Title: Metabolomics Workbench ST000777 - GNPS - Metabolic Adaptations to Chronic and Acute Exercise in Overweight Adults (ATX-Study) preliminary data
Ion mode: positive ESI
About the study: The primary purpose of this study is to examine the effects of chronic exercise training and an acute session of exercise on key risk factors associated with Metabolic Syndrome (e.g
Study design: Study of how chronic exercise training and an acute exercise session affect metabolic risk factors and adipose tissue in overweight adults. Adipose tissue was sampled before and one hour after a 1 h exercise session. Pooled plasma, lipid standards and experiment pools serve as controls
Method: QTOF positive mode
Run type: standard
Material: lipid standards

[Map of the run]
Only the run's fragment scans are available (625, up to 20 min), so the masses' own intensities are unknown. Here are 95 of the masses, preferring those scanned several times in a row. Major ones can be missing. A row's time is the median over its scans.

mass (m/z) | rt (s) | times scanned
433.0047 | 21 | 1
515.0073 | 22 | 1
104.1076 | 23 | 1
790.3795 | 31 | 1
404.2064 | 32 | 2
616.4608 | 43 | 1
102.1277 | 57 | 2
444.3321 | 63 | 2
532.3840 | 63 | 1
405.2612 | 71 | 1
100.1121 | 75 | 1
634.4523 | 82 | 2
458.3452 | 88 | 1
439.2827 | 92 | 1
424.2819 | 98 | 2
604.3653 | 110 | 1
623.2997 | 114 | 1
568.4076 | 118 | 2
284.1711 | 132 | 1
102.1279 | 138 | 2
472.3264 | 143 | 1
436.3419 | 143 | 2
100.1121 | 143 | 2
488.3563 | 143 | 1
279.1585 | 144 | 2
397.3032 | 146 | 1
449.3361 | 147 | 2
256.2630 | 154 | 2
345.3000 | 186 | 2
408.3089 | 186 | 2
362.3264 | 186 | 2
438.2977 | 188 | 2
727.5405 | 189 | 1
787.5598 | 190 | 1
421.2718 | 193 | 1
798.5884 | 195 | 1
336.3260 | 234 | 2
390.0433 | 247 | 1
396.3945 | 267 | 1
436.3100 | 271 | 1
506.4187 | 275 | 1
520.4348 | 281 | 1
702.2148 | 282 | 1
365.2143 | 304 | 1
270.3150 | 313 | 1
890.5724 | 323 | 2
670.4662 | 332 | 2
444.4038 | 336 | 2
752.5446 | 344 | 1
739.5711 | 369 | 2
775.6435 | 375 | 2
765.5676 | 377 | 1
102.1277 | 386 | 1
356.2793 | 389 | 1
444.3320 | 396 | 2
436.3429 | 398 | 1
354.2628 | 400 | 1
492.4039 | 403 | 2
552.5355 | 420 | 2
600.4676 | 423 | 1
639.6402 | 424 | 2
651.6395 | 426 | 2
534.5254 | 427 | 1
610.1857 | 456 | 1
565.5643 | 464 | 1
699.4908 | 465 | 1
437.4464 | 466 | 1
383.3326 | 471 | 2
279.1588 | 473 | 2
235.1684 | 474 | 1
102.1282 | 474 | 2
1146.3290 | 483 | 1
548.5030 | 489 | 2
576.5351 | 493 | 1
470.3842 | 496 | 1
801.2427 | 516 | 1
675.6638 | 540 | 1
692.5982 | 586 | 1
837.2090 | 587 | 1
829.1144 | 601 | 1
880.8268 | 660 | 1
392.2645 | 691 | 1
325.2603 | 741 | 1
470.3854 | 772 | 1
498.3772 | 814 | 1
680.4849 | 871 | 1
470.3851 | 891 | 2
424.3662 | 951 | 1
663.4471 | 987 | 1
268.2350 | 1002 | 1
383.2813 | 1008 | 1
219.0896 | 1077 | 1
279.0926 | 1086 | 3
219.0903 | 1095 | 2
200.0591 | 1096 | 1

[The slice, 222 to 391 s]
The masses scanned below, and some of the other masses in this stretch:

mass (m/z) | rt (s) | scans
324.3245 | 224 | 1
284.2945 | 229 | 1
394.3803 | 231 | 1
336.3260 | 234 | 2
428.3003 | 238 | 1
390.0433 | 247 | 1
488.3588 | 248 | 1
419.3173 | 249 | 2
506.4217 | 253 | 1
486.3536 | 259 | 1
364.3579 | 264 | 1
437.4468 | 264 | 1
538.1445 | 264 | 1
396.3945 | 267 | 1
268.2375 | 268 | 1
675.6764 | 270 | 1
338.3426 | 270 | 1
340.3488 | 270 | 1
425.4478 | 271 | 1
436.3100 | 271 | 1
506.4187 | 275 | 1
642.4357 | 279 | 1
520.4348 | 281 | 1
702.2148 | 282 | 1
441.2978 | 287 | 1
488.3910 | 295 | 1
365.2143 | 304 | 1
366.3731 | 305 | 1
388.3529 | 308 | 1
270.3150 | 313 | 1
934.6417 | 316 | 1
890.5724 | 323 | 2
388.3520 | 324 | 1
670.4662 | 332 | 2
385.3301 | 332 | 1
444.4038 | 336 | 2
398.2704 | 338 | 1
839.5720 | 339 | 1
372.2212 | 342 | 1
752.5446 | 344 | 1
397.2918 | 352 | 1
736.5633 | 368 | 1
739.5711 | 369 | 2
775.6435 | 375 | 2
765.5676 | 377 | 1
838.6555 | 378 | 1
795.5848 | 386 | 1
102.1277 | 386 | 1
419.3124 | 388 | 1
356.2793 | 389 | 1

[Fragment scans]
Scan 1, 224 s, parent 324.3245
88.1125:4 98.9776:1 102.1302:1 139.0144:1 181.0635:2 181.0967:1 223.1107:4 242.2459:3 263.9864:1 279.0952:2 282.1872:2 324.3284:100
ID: Tentative composition C21H42NO+.

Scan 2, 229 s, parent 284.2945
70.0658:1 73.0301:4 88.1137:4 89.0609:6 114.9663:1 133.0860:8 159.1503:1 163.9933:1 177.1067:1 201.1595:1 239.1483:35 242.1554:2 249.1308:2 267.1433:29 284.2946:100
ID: Tentative composition C18H38NO+.

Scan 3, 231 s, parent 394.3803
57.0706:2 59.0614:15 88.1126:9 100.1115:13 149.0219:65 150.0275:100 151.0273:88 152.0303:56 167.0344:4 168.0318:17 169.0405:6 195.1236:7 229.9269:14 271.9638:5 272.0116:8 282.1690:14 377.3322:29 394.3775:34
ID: Low-mass fragments fit 100.1115 C6H14N+, 88.1126 C5H14N+, 59.0614 C2H7N2+.

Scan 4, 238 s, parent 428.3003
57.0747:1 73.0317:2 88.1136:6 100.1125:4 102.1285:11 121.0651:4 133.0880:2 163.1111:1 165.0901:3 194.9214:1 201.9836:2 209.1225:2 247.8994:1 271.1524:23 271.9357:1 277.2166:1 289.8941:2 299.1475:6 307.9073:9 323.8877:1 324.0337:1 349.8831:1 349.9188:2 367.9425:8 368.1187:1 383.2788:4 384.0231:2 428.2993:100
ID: Neutral losses: CH3NO to 383.2788. Low-mass fragments fit 102.1285 C6H16N+, 100.1125 C6H14N+.

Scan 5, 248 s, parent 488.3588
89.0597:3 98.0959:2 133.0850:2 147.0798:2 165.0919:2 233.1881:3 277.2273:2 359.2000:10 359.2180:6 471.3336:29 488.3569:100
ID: [M+NH4]+ of C26H46O7; a weak lead is CC(C)(C)CC(C)(C)c1ccc(OCCOCCOCCOCCOCCOCCO)cc1 or something close to it. Class: Benzene and substituted derivatives.
Ranked candidates for C26H46O7 [M+NH4]+: CC(C)(C)CC(C)(C)c1ccc(OCCOCCOCCOCCOCCOCCO)cc1, p=44%; none of these, p=56%
Peaks: 147.0798 = C10H11O+; 165.0919 = C10H13O2+; 471.3336 = C26H47O7+; 488.3569 = C26H50NO7+ (precursor)

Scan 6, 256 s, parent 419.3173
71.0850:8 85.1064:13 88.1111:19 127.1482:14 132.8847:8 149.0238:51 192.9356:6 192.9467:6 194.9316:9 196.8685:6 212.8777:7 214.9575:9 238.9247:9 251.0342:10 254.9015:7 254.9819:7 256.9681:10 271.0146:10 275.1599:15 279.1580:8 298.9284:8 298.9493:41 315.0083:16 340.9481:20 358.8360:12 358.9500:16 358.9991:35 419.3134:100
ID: The ion is C26H43O4+. A better scan would help confirm this.

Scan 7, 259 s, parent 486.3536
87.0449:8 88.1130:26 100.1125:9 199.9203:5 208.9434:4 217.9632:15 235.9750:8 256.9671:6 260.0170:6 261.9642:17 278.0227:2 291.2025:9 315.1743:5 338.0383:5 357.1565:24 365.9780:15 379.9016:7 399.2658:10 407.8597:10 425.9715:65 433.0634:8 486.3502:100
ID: Low-mass fragments fit 100.1125 C6H14N+, 88.1130 C5H14N+, 87.0449 C4H7O2+.

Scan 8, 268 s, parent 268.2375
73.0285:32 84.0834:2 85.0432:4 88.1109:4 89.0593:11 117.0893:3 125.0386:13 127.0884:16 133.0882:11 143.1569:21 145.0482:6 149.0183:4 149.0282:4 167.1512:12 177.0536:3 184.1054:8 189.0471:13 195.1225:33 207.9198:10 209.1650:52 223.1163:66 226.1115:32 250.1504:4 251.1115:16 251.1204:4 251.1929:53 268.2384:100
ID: Neutral losses: C3H9N to 209.1650. Low-mass fragments fit 88.1109 C5H14N+.

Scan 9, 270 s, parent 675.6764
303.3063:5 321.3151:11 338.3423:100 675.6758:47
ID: The ion is C44H87N2O2+.
Peaks: 303.3063 = C22H39+; 321.3151 = C22H41O+; 338.3423 = C22H44NO+; 675.6758 = C44H87N2O2+ (precursor)

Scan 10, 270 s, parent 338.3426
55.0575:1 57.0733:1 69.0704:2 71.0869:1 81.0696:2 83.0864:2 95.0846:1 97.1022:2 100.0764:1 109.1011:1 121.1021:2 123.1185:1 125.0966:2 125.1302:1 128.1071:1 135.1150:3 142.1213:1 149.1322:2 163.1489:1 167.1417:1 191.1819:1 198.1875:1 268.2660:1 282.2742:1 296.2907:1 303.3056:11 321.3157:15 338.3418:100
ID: The ion is C22H44NO+. Class: Fatty Acyls.
Peaks: 69.0704 = C5H9+; 81.0696 = C6H9+; 83.0864 = C6H11+; 95.0846 = C7H11+; 97.1022 = C7H13+; 100.0764 = C5H10NO+; 109.1011 = C8H13+; 121.1021 = C9H13+; 125.0966 = C8H13O+; 128.1071 = C7H14NO+; 149.1322 = C11H17+; 163.1489 = C12H19+; 303.3056 = C22H39+; 321.3157 = C22H41O+; 338.3418 = C22H44NO+ (precursor)

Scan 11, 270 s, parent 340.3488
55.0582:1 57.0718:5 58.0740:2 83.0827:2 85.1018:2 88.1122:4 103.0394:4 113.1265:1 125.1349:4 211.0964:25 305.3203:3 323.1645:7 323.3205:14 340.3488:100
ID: Low-mass fragments fit 103.0394 C4H7O3+, 88.1122 C5H14N+, 85.1018 C6H13+.

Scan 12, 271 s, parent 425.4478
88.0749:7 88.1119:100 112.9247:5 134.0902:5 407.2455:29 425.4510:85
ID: Low-mass fragments fit 88.1119 C5H14N+, 88.0749 C4H10NO+. Candidate ion formulas, none certain: C27H57N2O+, score 0.13.

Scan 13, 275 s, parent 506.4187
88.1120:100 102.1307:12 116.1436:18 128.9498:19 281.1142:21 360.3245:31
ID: Low-mass fragments fit 116.1436 C7H18N+, 88.1120 C5H14N+. Candidate ion formulas, none certain: C31H56NO4+, score 0.44.

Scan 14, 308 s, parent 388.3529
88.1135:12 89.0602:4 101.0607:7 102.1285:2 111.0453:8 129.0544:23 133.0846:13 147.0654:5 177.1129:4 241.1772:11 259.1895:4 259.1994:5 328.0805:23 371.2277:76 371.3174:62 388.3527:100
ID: The ion is C24H47NNaO+. Another ion of the same compound would help confirm this.

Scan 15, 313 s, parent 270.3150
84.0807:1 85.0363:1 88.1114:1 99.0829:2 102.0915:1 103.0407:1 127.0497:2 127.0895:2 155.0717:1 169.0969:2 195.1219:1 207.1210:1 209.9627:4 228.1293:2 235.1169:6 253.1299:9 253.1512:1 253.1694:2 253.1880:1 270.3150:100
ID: Tentative composition C18H40N+.

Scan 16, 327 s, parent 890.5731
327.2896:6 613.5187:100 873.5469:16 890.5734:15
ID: Ion C46H85NO13P+, likely [M+NH4]+ of C46H81O13P; structure open. Class: Glycerophospholipids.
Peaks: 327.2896 = C20H39O3+; 613.5187 = C40H69O4+; 873.5469 = C46H82O13P+; 890.5734 = C46H85NO13P+ (precursor)

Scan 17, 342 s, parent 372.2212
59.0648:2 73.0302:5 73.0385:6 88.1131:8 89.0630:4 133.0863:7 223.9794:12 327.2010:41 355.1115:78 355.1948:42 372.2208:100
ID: Ion C15H34NO9+, likely [M+NH4]+ of C15H30O9; structure open.

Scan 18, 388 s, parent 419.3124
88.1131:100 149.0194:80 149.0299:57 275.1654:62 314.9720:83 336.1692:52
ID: Tentative composition C26H43O4+.

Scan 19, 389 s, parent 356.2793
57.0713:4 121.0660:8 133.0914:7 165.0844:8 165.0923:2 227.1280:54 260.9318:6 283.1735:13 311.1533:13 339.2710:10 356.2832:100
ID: Low-mass fragments fit 121.0660 C8H9O+. Candidate ion formulas, none certain: C20H38NO4+, score 0.31.

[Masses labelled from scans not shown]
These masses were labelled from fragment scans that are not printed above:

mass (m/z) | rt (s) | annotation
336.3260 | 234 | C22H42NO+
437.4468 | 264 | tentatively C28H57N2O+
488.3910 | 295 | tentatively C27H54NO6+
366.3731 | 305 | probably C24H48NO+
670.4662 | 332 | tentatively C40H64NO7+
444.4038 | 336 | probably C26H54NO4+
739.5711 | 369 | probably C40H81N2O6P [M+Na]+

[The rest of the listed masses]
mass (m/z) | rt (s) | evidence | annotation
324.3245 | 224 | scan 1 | tentatively C21H42NO+
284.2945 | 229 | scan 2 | tentatively C18H38NO+
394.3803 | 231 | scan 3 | unlabelled
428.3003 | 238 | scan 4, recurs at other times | unlabelled (perhaps background, or a peak's tail)
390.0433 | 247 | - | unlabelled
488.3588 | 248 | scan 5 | tentatively CC(C)(C)CC(C)(C)c1ccc(OCCOCCOCCOCCOCCOCCO)cc1 or an isomer, C26H46O7 [M+NH4]+, usually a lab contaminant
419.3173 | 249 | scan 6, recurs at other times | probably C26H43O4+ (perhaps background, or a peak's tail)
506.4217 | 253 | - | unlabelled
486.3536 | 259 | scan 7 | unlabelled
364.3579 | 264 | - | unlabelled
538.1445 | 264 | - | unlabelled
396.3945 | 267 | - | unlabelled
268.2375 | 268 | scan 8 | unlabelled
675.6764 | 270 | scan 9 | C44H87N2O2+
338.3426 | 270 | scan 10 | C22H44NO+
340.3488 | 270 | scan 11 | unlabelled
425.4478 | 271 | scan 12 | unlabelled
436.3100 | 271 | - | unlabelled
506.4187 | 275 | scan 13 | unlabelled
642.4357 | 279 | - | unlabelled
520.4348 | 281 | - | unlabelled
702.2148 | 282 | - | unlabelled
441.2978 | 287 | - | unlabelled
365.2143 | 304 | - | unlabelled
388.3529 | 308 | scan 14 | probably C24H47NNaO+
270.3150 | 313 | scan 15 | tentatively C18H40N+
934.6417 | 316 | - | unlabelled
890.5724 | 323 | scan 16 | probably C46H81O13P [M+NH4]+
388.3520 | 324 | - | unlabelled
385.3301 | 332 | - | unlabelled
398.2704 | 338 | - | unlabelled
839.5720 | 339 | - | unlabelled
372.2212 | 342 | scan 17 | probably C15H30O9 [M+NH4]+
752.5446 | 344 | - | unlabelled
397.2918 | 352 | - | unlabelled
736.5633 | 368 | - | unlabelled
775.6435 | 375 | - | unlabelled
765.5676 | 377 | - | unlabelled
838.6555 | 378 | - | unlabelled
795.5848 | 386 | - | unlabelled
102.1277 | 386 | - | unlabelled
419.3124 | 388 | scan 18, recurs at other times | tentatively C26H43O4+ (perhaps background, or a peak's tail)
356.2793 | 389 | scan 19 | unlabelled